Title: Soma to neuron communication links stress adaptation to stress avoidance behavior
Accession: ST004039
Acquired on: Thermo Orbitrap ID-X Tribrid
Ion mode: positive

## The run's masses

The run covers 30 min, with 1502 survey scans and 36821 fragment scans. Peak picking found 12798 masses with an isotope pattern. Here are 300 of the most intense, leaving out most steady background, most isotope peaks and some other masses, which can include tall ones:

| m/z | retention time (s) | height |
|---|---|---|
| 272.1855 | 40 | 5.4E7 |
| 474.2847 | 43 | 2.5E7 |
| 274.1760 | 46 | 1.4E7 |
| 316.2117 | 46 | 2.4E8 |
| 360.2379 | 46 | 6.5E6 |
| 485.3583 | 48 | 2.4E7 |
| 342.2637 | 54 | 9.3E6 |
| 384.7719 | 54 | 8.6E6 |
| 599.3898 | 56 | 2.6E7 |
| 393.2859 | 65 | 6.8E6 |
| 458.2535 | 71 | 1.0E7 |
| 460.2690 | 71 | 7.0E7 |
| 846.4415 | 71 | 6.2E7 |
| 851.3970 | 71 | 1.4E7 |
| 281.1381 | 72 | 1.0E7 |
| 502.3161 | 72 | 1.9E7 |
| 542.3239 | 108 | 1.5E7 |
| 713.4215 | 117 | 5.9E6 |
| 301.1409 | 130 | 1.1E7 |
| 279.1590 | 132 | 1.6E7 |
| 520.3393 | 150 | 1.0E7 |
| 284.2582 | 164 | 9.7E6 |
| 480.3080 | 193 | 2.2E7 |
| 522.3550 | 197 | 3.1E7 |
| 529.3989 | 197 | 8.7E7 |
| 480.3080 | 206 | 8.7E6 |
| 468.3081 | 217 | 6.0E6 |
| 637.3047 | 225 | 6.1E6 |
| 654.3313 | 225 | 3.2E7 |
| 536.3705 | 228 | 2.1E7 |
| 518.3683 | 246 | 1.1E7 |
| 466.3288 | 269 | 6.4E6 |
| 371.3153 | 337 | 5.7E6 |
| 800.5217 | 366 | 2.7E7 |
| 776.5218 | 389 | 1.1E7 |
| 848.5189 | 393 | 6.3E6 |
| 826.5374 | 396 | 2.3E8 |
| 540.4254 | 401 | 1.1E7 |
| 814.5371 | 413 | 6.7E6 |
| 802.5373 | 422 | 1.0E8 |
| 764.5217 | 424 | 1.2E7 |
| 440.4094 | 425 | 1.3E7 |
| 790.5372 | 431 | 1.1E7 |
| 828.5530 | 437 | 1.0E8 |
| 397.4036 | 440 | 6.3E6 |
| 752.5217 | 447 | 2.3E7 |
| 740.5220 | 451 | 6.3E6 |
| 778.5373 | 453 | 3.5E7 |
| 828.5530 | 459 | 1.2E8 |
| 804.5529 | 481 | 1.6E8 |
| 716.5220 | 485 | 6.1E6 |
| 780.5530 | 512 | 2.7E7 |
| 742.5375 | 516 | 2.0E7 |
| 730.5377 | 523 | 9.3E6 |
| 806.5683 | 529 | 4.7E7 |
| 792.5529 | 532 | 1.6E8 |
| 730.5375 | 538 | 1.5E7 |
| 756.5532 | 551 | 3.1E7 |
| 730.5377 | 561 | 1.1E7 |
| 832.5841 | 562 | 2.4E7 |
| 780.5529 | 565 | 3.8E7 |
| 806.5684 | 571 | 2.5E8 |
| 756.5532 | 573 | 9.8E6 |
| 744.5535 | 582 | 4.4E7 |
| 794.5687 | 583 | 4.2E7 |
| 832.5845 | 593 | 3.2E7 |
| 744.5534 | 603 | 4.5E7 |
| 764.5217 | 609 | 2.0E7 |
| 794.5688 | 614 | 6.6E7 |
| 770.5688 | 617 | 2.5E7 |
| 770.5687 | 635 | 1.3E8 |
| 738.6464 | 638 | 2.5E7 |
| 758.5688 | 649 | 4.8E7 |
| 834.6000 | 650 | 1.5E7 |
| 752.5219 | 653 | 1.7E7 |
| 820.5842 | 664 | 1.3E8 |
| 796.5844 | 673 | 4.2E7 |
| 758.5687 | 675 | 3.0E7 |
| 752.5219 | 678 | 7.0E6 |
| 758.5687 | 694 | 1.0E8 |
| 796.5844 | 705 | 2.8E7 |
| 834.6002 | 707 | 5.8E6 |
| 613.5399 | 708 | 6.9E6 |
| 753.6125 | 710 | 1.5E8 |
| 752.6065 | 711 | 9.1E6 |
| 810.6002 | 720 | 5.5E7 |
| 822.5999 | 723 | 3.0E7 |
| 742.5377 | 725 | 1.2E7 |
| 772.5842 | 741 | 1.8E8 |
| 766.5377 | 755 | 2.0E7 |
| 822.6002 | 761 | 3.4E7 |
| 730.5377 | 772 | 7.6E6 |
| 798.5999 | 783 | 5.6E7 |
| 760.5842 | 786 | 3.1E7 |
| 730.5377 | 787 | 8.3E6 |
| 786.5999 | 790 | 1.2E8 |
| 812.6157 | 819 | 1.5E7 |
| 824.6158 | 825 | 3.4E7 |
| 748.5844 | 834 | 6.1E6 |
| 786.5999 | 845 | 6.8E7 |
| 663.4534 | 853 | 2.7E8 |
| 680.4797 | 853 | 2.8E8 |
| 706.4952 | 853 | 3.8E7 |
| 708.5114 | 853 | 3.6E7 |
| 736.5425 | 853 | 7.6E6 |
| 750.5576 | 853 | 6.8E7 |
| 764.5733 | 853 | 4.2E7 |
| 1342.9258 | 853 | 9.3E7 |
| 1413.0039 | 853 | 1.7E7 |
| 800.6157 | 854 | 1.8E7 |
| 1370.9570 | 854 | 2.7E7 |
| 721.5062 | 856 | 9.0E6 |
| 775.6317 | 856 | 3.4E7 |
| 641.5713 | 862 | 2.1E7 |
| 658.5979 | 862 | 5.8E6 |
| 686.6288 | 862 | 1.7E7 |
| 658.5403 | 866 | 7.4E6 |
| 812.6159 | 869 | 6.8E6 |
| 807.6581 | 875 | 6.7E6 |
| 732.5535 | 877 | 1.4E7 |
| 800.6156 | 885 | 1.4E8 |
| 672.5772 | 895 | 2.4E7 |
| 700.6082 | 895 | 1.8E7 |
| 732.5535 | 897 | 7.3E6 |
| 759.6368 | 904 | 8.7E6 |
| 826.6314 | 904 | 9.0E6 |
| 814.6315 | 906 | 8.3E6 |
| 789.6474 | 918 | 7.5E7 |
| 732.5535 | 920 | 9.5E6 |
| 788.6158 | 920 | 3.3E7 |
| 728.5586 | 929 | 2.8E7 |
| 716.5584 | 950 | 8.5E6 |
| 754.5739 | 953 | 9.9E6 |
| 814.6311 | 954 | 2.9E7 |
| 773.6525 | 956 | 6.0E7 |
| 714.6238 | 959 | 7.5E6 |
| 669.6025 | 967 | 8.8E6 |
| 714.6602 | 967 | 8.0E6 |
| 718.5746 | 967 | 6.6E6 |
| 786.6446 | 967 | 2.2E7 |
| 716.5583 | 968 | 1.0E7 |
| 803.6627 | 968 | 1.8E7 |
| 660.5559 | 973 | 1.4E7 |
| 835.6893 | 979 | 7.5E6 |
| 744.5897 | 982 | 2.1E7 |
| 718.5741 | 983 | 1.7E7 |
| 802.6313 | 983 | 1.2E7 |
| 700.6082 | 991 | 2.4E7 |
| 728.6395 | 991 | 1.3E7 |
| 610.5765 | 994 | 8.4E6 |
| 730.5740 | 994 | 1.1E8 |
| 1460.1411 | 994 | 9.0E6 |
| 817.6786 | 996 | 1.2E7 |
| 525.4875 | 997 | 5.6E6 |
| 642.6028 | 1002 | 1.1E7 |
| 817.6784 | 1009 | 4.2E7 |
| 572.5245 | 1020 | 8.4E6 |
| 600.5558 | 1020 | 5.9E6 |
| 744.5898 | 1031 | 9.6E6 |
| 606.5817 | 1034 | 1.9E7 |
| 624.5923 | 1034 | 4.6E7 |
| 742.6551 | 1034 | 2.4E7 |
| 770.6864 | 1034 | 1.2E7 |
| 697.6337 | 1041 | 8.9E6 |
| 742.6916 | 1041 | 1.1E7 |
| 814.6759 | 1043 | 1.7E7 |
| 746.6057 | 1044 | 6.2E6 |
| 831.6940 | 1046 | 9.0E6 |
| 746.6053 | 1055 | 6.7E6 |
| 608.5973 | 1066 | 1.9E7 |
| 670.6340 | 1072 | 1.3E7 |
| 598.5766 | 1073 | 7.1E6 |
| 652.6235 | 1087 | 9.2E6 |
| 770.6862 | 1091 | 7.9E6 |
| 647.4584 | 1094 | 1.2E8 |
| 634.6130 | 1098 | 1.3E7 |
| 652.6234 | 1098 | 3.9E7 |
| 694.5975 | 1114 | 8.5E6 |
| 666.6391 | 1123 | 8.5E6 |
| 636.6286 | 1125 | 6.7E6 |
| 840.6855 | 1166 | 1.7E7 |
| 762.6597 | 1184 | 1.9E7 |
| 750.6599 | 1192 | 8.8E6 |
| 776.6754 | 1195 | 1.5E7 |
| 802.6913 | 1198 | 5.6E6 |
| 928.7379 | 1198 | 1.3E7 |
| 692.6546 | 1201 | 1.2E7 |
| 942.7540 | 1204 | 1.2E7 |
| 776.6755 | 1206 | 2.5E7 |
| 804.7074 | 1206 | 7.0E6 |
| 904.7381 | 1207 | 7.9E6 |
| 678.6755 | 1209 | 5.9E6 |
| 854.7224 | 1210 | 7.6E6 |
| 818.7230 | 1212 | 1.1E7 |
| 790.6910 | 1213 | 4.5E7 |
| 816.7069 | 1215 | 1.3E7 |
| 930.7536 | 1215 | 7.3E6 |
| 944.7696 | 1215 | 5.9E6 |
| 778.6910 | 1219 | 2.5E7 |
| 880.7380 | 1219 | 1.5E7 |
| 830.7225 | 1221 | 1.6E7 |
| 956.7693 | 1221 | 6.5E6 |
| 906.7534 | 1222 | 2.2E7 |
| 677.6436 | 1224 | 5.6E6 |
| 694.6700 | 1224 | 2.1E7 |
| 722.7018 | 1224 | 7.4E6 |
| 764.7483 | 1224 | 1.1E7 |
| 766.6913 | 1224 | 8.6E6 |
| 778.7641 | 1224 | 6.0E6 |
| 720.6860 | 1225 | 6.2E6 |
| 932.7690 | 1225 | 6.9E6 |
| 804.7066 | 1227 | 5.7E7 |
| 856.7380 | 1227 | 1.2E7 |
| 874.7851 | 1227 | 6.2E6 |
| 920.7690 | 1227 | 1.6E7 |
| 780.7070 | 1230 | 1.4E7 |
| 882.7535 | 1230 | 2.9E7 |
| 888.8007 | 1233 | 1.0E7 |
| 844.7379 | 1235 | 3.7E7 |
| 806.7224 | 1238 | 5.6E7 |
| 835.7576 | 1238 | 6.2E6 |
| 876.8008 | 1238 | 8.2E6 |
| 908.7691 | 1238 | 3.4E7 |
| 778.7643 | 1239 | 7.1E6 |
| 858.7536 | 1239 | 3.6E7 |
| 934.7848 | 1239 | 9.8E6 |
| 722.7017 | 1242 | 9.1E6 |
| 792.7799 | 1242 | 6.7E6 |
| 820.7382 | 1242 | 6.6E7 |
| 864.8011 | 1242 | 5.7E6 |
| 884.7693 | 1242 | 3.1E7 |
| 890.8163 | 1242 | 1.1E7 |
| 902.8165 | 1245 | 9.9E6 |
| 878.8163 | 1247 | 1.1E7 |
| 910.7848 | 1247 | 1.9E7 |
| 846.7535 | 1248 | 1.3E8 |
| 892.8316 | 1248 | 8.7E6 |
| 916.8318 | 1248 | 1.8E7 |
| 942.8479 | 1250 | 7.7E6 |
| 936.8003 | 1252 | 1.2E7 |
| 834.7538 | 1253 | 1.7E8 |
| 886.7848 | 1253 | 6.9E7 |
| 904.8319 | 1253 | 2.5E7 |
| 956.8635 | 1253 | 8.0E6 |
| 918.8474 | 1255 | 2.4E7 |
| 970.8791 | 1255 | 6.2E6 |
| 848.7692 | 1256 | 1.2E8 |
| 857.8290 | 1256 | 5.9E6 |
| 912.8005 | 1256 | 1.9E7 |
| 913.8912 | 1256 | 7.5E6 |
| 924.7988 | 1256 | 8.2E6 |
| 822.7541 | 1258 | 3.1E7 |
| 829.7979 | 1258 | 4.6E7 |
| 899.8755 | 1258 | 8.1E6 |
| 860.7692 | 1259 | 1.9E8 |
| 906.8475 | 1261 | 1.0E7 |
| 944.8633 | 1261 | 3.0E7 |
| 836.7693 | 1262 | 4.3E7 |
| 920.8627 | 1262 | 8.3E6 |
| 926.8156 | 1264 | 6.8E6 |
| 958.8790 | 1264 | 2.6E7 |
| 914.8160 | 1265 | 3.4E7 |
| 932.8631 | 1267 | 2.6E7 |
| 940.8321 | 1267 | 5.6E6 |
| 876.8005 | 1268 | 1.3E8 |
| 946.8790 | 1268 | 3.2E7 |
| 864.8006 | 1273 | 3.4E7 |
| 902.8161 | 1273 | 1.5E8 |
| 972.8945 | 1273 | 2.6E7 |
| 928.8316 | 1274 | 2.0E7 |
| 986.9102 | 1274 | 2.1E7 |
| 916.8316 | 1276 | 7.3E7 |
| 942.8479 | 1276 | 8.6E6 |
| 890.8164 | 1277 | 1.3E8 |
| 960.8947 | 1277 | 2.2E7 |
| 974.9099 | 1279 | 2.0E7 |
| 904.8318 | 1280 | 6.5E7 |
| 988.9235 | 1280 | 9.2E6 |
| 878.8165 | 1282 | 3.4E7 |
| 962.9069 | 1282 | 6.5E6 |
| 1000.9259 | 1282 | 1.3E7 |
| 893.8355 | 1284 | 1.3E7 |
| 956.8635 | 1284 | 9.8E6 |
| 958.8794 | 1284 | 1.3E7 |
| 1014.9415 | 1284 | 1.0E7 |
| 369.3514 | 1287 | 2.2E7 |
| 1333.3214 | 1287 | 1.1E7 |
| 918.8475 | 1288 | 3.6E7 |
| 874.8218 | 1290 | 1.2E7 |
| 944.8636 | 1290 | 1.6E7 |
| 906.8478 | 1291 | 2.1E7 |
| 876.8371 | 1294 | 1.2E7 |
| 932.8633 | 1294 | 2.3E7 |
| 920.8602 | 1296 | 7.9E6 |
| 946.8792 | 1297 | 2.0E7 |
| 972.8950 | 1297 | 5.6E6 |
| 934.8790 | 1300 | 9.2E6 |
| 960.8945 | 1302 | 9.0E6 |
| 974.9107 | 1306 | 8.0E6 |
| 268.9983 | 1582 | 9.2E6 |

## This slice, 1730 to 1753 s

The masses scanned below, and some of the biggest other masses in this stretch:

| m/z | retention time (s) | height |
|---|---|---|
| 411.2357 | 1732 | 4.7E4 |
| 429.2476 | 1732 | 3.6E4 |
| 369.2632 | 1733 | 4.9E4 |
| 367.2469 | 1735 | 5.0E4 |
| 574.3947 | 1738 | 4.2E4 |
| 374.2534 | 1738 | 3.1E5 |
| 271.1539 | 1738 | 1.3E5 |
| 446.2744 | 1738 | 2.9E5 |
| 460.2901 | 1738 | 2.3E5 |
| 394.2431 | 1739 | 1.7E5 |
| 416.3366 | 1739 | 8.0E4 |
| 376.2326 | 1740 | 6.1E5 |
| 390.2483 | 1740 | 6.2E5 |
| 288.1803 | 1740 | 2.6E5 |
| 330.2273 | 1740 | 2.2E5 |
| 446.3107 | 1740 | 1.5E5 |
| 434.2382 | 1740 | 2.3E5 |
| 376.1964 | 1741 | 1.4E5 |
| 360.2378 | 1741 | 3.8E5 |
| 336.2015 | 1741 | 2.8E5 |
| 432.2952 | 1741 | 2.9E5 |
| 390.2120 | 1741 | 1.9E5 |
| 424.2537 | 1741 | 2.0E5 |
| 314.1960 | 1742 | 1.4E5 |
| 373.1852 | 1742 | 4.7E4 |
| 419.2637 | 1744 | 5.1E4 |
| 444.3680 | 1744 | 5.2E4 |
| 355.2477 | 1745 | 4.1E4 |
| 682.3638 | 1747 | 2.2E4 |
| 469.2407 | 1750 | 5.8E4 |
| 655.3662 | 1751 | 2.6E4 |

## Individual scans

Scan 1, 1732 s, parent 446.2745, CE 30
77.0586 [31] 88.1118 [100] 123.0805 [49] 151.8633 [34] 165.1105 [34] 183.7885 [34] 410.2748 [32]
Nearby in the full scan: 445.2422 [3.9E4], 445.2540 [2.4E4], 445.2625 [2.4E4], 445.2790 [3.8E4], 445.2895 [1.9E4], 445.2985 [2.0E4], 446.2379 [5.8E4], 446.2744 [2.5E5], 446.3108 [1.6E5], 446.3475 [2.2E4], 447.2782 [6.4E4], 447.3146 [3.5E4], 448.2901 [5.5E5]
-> Tentative composition C22H40NO8+. This scan alone may not settle the call. The spectrum may be mixed.
Peak assignments:
  123.0805 = C8H11O+
  88.1118 = C5H14N+
  77.0586 = C3H9O2+

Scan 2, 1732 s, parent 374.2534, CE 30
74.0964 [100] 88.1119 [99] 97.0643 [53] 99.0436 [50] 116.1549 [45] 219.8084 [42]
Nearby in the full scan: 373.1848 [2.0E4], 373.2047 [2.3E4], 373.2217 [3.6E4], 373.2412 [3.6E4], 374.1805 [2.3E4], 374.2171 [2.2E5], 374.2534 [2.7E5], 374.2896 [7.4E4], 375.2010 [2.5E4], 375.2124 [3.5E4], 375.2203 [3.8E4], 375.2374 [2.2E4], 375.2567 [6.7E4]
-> Tentative composition C19H36NO6+. The spectrum may be mixed.
Peak assignments:
  99.0436 = C5H7O2+
  97.0643 = C6H9O+
  88.1119 = C5H14N+
  74.0964 = C4H12N+

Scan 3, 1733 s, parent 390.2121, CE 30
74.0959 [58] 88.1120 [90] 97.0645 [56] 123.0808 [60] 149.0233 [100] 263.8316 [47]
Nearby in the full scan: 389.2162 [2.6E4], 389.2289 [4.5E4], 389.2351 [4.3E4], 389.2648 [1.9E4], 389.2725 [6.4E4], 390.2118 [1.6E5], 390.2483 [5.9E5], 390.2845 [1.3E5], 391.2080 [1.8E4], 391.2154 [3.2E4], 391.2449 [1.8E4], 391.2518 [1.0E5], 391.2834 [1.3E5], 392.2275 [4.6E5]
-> Tentative composition C18H32NO8+. The spectrum may be mixed.
Peak assignments:
  149.0233 = C8H5O3+
  123.0808 = C8H11O+
  97.0645 = C6H9O+
  88.1120 = C5H14N+
  74.0959 = C4H12N+

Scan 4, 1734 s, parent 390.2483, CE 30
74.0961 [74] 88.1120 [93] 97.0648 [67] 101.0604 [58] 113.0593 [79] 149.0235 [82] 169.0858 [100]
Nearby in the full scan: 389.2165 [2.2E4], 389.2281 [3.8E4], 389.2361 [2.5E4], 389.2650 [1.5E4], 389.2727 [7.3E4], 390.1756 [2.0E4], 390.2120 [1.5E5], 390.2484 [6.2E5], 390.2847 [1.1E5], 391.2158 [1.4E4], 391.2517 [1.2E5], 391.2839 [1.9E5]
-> Tentative composition C19H36NO7+.
Peak assignments:
  169.0858 = C9H13O3+
  149.0235 = C8H5O3+
  113.0593 = C6H9O2+
  101.0604 = C5H9O2+
  97.0648 = C6H9O+
  88.1120 = C5H14N+
  74.0961 = C4H12N+

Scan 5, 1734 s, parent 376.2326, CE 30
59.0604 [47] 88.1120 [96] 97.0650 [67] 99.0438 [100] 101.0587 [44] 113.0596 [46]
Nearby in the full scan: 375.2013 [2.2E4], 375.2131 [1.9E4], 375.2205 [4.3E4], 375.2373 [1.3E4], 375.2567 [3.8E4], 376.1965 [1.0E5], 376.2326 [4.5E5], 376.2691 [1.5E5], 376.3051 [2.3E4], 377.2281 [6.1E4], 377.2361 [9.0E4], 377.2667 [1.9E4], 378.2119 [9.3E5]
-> Tentative composition C18H34NO7+. This scan alone may not settle the call.
Peak assignments:
  113.0596 = C6H9O2+
  101.0587 = C5H9O2+
  99.0438 = C5H7O2+
  97.0650 = C6H9O+
  88.1120 = C5H14N+

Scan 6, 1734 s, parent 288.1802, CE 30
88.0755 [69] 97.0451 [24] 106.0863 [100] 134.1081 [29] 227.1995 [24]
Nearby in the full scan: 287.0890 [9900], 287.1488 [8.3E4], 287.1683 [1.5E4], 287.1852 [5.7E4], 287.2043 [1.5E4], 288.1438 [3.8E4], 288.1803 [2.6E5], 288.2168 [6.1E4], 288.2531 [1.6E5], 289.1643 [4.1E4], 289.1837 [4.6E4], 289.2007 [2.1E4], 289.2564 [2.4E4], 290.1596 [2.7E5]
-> Ion formula C14H26NO5+; adduct and structure open. This scan alone may not settle the call.
Peak assignments:
  134.1081 = C10H14+•
  106.0863 = C4H12NO2+
  88.0755 = C4H10NO+

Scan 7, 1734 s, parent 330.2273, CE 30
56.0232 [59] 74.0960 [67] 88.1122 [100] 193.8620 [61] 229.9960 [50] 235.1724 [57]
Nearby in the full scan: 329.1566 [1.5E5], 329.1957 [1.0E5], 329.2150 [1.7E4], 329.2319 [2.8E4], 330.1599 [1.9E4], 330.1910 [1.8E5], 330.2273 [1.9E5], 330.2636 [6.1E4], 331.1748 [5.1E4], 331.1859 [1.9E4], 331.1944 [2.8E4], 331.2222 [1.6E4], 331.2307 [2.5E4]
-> Tentative composition C17H32NO5+. Some main peaks are unassigned, so the spectrum may be mixed. The spectrum may be mixed.

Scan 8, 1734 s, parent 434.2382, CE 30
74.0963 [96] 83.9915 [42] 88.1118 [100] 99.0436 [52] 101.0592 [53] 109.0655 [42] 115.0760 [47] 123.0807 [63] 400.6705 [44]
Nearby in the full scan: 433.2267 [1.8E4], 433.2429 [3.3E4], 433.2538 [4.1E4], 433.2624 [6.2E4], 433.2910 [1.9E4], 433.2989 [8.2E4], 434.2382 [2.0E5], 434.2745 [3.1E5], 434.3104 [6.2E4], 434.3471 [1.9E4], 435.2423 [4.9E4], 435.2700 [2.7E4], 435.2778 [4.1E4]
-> Tentative composition C20H36NO9+. The spectrum may be mixed.
Peak assignments:
  123.0807 = C8H11O+
  115.0760 = C6H11O2+
  109.0655 = C7H9O+
  101.0592 = C5H9O2+
  99.0436 = C5H7O2+
  88.1118 = C5H14N+
  74.0963 = C4H12N+

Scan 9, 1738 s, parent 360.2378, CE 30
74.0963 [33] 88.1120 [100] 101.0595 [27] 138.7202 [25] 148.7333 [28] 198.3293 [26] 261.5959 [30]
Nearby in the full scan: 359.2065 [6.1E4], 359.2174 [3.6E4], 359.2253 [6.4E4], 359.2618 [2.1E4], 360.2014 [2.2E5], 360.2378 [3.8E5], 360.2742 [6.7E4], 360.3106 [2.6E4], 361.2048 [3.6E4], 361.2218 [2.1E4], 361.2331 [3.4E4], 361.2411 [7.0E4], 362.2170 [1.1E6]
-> Tentative composition C18H34NO6+.
Peak assignments:
  101.0595 = C5H9O2+
  88.1120 = C5H14N+
  74.0963 = C4H12N+

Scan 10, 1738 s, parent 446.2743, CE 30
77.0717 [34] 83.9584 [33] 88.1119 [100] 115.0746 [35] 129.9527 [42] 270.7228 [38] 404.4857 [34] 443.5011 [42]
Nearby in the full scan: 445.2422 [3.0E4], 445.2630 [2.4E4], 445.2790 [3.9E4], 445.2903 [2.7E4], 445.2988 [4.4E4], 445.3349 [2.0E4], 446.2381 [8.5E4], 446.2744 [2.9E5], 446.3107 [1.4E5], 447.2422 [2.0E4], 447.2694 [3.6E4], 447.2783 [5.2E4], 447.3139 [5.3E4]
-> Tentative composition C22H40NO8+. This scan alone may not settle the call. Some main peaks are unassigned, so the spectrum may be mixed.

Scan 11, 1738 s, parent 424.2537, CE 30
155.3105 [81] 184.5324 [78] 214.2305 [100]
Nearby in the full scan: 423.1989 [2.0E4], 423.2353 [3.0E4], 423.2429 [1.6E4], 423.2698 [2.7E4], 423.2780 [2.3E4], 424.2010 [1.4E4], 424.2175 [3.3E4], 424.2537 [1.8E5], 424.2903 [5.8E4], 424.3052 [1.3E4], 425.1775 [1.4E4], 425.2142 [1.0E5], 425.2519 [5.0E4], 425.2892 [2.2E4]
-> Tentative composition C19H38NO9+. Another ion of the same compound would help confirm this. Some main peaks are unassigned, so the spectrum may be mixed.

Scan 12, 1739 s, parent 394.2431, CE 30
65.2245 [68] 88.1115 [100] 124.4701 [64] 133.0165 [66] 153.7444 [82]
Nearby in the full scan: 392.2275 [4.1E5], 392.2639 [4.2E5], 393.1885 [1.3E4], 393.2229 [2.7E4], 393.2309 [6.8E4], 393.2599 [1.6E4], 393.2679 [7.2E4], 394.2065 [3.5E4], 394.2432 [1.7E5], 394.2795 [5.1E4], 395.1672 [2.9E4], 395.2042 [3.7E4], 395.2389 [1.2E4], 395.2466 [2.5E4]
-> Tentative composition C18H36NO8+. Another ion of the same compound would help confirm this. Some main peaks are unassigned, so the spectrum may be mixed.

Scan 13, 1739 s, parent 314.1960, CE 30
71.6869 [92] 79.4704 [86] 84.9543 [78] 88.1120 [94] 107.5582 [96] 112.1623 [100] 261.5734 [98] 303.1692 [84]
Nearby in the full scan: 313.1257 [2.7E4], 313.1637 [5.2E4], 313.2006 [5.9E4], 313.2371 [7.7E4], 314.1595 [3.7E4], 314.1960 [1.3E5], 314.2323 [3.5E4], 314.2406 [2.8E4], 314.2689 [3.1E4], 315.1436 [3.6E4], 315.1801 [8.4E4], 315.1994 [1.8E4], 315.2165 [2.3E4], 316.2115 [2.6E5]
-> Tentative composition C16H28NO5+. Another ion of the same compound would help confirm this. Some main peaks are unassigned, so the spectrum may be mixed. The spectrum may be mixed.

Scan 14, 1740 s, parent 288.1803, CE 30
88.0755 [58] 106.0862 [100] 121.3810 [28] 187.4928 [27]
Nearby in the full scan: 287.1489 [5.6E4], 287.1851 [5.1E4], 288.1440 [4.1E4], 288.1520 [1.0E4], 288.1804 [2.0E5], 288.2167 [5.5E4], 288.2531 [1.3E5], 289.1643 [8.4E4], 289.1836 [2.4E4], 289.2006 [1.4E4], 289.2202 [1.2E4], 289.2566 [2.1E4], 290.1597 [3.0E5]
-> Ion formula C14H26NO5+; adduct and structure open. The spectrum may be mixed.
Peak assignments:
  106.0862 = C4H12NO2+
  88.0755 = C4H10NO+

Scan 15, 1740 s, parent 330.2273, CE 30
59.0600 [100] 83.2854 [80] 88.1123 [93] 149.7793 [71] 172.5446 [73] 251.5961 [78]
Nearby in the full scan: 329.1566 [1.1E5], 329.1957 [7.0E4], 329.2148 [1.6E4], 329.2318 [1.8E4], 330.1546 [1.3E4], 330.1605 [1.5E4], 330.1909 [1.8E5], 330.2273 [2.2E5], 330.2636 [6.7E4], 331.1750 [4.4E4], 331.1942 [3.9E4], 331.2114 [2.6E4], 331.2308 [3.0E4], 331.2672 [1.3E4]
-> Ion formula C17H32NO5+; adduct and structure open. This scan alone may not settle the call. Some main peaks are unassigned, so the spectrum may be mixed. The spectrum may be mixed.

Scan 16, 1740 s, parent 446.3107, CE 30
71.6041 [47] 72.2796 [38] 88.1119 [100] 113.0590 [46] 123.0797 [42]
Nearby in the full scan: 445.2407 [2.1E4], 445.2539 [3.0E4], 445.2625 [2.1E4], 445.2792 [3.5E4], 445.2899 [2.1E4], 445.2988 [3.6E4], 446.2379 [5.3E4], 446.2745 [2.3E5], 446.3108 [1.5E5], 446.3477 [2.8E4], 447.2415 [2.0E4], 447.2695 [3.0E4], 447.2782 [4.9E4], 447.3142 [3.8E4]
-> Tentative composition C23H44NO7+. This scan alone may not settle the call. The spectrum may be mixed.
Peak assignments:
  123.0797 = C8H11O+
  113.0590 = C6H9O2+
  88.1119 = C5H14N+

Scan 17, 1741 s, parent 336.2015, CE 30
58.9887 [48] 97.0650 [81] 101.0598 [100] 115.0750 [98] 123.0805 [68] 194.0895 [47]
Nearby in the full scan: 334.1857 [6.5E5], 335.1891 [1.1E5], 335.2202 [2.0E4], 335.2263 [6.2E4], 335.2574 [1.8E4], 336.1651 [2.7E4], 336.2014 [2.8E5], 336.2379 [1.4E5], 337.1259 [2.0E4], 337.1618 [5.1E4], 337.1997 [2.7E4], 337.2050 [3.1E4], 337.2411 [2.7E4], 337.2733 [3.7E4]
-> Ion formula C15H30NO7+; adduct and structure open.
Peak assignments:
  123.0805 = C8H11O+
  115.0750 = C6H11O2+
  101.0598 = C5H9O2+
  97.0650 = C6H9O+

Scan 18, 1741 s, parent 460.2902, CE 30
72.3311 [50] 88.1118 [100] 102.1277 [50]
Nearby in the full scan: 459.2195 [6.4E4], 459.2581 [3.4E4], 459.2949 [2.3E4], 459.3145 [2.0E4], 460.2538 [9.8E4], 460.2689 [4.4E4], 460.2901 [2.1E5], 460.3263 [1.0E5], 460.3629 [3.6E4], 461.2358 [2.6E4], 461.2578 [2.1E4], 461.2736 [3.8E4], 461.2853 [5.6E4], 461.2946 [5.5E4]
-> Tentative composition C23H42NO8+. This scan alone may not settle the call. The spectrum may be mixed.
Peak assignments:
  102.1277 = C6H16N+
  88.1118 = C5H14N+

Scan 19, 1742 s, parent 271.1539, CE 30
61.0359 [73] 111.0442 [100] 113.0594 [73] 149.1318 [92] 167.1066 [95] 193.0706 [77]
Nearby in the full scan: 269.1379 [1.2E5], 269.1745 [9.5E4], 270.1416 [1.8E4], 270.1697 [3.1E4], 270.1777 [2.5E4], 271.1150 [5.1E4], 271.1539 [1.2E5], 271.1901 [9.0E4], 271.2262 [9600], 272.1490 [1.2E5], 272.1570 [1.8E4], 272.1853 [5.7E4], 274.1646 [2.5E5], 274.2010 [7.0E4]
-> Ion formula C14H23O5+; adduct and structure open. Another ion of the same compound would help confirm this.
Peak assignments:
  167.1066 = C10H15O2+
  149.1318 = C11H17+
  113.0594 = C6H9O2+
  111.0442 = C6H7O2+

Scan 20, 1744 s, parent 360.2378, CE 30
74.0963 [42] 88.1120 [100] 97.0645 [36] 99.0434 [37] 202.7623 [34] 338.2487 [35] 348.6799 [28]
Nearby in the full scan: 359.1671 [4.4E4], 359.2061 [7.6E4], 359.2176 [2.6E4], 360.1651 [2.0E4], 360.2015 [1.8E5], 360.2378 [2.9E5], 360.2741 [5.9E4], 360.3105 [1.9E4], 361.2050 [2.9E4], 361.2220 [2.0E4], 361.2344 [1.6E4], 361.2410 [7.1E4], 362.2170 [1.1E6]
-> Tentative composition C18H34NO6+. The spectrum may be mixed.
Peak assignments:
  99.0434 = C5H7O2+
  97.0645 = C6H9O+
  88.1120 = C5H14N+
  74.0963 = C4H12N+

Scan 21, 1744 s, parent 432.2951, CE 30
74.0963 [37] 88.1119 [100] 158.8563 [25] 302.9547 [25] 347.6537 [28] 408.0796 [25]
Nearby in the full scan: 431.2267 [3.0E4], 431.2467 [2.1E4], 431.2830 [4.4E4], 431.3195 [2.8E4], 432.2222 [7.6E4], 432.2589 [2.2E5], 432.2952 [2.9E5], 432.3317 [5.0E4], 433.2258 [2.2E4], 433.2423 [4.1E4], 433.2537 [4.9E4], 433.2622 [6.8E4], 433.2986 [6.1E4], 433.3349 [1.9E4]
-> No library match. Formula candidates: C22H42NO7+ 0.24. Low-mass fragments fit 88.1119 C5H14N+, 74.0963 C4H12N+. The spectrum may be mixed.

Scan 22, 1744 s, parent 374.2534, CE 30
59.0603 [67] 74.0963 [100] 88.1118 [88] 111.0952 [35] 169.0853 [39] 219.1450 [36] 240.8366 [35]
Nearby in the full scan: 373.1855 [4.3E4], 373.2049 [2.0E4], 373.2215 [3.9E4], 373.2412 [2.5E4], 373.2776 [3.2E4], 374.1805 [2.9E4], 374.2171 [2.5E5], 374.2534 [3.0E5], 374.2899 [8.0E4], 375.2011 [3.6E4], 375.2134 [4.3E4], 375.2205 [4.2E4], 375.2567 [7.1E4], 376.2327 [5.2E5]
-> Tentative composition C19H36NO6+. This scan alone may not settle the call. The spectrum may be mixed.
Peak assignments:
  169.0853 = C9H13O3+
  88.1118 = C5H14N+
  74.0963 = C4H12N+

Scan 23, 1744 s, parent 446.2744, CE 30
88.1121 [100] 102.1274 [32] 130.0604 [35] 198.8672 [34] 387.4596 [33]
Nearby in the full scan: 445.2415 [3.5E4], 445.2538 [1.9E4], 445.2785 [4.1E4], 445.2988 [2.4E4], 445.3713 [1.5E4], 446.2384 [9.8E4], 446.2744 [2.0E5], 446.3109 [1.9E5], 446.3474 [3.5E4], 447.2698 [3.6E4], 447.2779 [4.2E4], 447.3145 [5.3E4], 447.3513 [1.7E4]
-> Tentative composition C22H40NO8+. This scan alone may not settle the call. The spectrum may be mixed.
Peak assignments:
  102.1274 = C6H16N+
  88.1121 = C5H14N+

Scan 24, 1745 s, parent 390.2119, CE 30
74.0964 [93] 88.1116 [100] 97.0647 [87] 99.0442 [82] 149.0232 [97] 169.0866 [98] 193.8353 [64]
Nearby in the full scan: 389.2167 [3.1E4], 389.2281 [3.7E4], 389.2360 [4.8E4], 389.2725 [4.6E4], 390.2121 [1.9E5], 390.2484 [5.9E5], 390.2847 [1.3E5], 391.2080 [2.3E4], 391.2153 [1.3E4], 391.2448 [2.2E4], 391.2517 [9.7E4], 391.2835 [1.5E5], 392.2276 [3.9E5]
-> Tentative composition C18H32NO8+. The spectrum may be mixed.
Peak assignments:
  149.0232 = C8H5O3+
  99.0442 = C5H7O2+
  97.0647 = C6H9O+

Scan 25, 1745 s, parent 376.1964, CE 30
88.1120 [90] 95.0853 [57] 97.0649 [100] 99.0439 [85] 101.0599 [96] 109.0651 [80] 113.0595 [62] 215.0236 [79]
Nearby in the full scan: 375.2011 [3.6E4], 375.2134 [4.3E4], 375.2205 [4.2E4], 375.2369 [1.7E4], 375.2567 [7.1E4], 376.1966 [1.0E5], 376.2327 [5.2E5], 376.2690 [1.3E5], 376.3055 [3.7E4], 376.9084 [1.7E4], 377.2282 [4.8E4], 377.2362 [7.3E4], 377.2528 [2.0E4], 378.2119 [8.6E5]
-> Tentative composition C17H30NO8+. The spectrum may be mixed.
Peak assignments:
  113.0595 = C6H9O2+
  109.0651 = C7H9O+
  101.0599 = C5H9O2+
  99.0439 = C5H7O2+
  97.0649 = C6H9O+
  95.0853 = C7H11+

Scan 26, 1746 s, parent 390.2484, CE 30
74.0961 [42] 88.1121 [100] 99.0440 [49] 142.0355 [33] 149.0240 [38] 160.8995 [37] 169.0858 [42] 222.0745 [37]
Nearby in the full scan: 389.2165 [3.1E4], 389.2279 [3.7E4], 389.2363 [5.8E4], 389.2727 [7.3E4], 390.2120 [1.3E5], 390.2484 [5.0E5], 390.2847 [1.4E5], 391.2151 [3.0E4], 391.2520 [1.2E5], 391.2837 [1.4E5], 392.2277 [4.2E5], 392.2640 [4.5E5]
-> Tentative composition C19H36NO7+.
Peak assignments:
  169.0858 = C9H13O3+
  99.0440 = C5H7O2+
  88.1121 = C5H14N+
  74.0961 = C4H12N+

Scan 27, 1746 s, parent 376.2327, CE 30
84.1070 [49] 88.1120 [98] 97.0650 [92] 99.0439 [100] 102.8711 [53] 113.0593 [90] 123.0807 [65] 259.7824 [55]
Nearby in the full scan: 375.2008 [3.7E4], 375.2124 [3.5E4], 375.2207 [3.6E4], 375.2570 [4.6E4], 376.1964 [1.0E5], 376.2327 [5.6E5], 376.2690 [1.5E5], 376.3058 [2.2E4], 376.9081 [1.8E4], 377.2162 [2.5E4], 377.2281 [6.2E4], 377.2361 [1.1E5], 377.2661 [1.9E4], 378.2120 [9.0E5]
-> Tentative composition C18H34NO7+.
Peak assignments:
  123.0807 = C8H11O+
  113.0593 = C6H9O2+
  99.0439 = C5H7O2+
  97.0650 = C6H9O+
  88.1120 = C5H14N+

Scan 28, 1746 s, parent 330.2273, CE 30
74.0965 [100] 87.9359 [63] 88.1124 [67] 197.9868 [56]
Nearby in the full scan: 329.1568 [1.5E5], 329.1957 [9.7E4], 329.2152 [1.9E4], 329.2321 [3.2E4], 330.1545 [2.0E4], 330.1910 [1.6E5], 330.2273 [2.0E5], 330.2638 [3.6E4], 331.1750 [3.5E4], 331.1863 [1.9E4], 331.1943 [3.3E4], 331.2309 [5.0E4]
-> Ion formula C17H32NO5+; adduct and structure open.
Peak assignments:
  88.1124 = C5H14N+
  74.0965 = C4H12N+

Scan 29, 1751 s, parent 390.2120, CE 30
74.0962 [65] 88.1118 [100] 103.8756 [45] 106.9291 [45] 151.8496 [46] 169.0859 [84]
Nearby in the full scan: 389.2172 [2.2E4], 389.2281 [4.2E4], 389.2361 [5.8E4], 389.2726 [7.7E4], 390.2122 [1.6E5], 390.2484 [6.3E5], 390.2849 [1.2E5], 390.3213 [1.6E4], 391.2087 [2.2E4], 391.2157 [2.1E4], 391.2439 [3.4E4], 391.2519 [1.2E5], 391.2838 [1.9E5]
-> Tentative composition C18H32NO8+. This scan alone may not settle the call. The spectrum may be mixed.
Peak assignments:
  169.0859 = C9H13O3+

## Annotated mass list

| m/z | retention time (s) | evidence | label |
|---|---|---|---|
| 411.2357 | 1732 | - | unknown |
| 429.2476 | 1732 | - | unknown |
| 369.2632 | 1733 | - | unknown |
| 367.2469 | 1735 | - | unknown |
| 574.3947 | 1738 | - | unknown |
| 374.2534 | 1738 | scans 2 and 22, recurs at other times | tentatively C19H36NO6+ (the spectrum may be mixed) (perhaps background, or a peak's tail) |
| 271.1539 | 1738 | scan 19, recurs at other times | probably C14H23O5+ (perhaps background, or a peak's tail) |
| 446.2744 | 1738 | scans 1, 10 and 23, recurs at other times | tentatively C22H40NO8+ (the spectrum may be mixed) (perhaps background, or a peak's tail) |
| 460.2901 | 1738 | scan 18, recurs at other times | tentatively C23H42NO8+ (the spectrum may be mixed) (perhaps background, or a peak's tail) |
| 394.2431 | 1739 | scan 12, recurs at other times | tentatively C18H36NO8+ (the spectrum may be mixed) (perhaps background, or a peak's tail) |
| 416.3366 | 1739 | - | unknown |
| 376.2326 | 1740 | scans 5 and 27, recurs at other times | tentatively C18H34NO7+ (perhaps background, or a peak's tail) |
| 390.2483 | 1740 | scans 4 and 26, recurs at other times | tentatively C19H36NO7+ (perhaps background, or a peak's tail) |
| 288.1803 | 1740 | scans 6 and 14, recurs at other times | probably C14H26NO5+ (perhaps background, or a peak's tail) |
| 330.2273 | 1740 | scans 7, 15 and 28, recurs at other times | tentatively C17H32NO5+ (the spectrum may be mixed) (perhaps background, or a peak's tail) |
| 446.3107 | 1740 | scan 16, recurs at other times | tentatively C23H44NO7+ (the spectrum may be mixed) (perhaps background, or a peak's tail) |
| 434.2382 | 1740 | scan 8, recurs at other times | tentatively C20H36NO9+ (the spectrum may be mixed) (perhaps background, or a peak's tail) |
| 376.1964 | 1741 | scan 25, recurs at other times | tentatively C17H30NO8+ (the spectrum may be mixed) (perhaps background, or a peak's tail) |
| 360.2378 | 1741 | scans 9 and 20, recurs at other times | tentatively C18H34NO6+ (perhaps background, or a peak's tail) |
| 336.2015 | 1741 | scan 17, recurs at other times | C15H30NO7+ (perhaps background, or a peak's tail) |
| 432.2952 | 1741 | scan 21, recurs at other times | unknown (perhaps background, or a peak's tail) |
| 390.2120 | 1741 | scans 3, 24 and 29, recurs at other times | tentatively C18H32NO8+ (the spectrum may be mixed) (perhaps background, or a peak's tail) |
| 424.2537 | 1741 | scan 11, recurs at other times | tentatively C19H38NO9+ (the spectrum may be mixed) (perhaps background, or a peak's tail) |
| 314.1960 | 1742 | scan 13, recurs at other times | tentatively C16H28NO5+ (the spectrum may be mixed) (perhaps background, or a peak's tail) |
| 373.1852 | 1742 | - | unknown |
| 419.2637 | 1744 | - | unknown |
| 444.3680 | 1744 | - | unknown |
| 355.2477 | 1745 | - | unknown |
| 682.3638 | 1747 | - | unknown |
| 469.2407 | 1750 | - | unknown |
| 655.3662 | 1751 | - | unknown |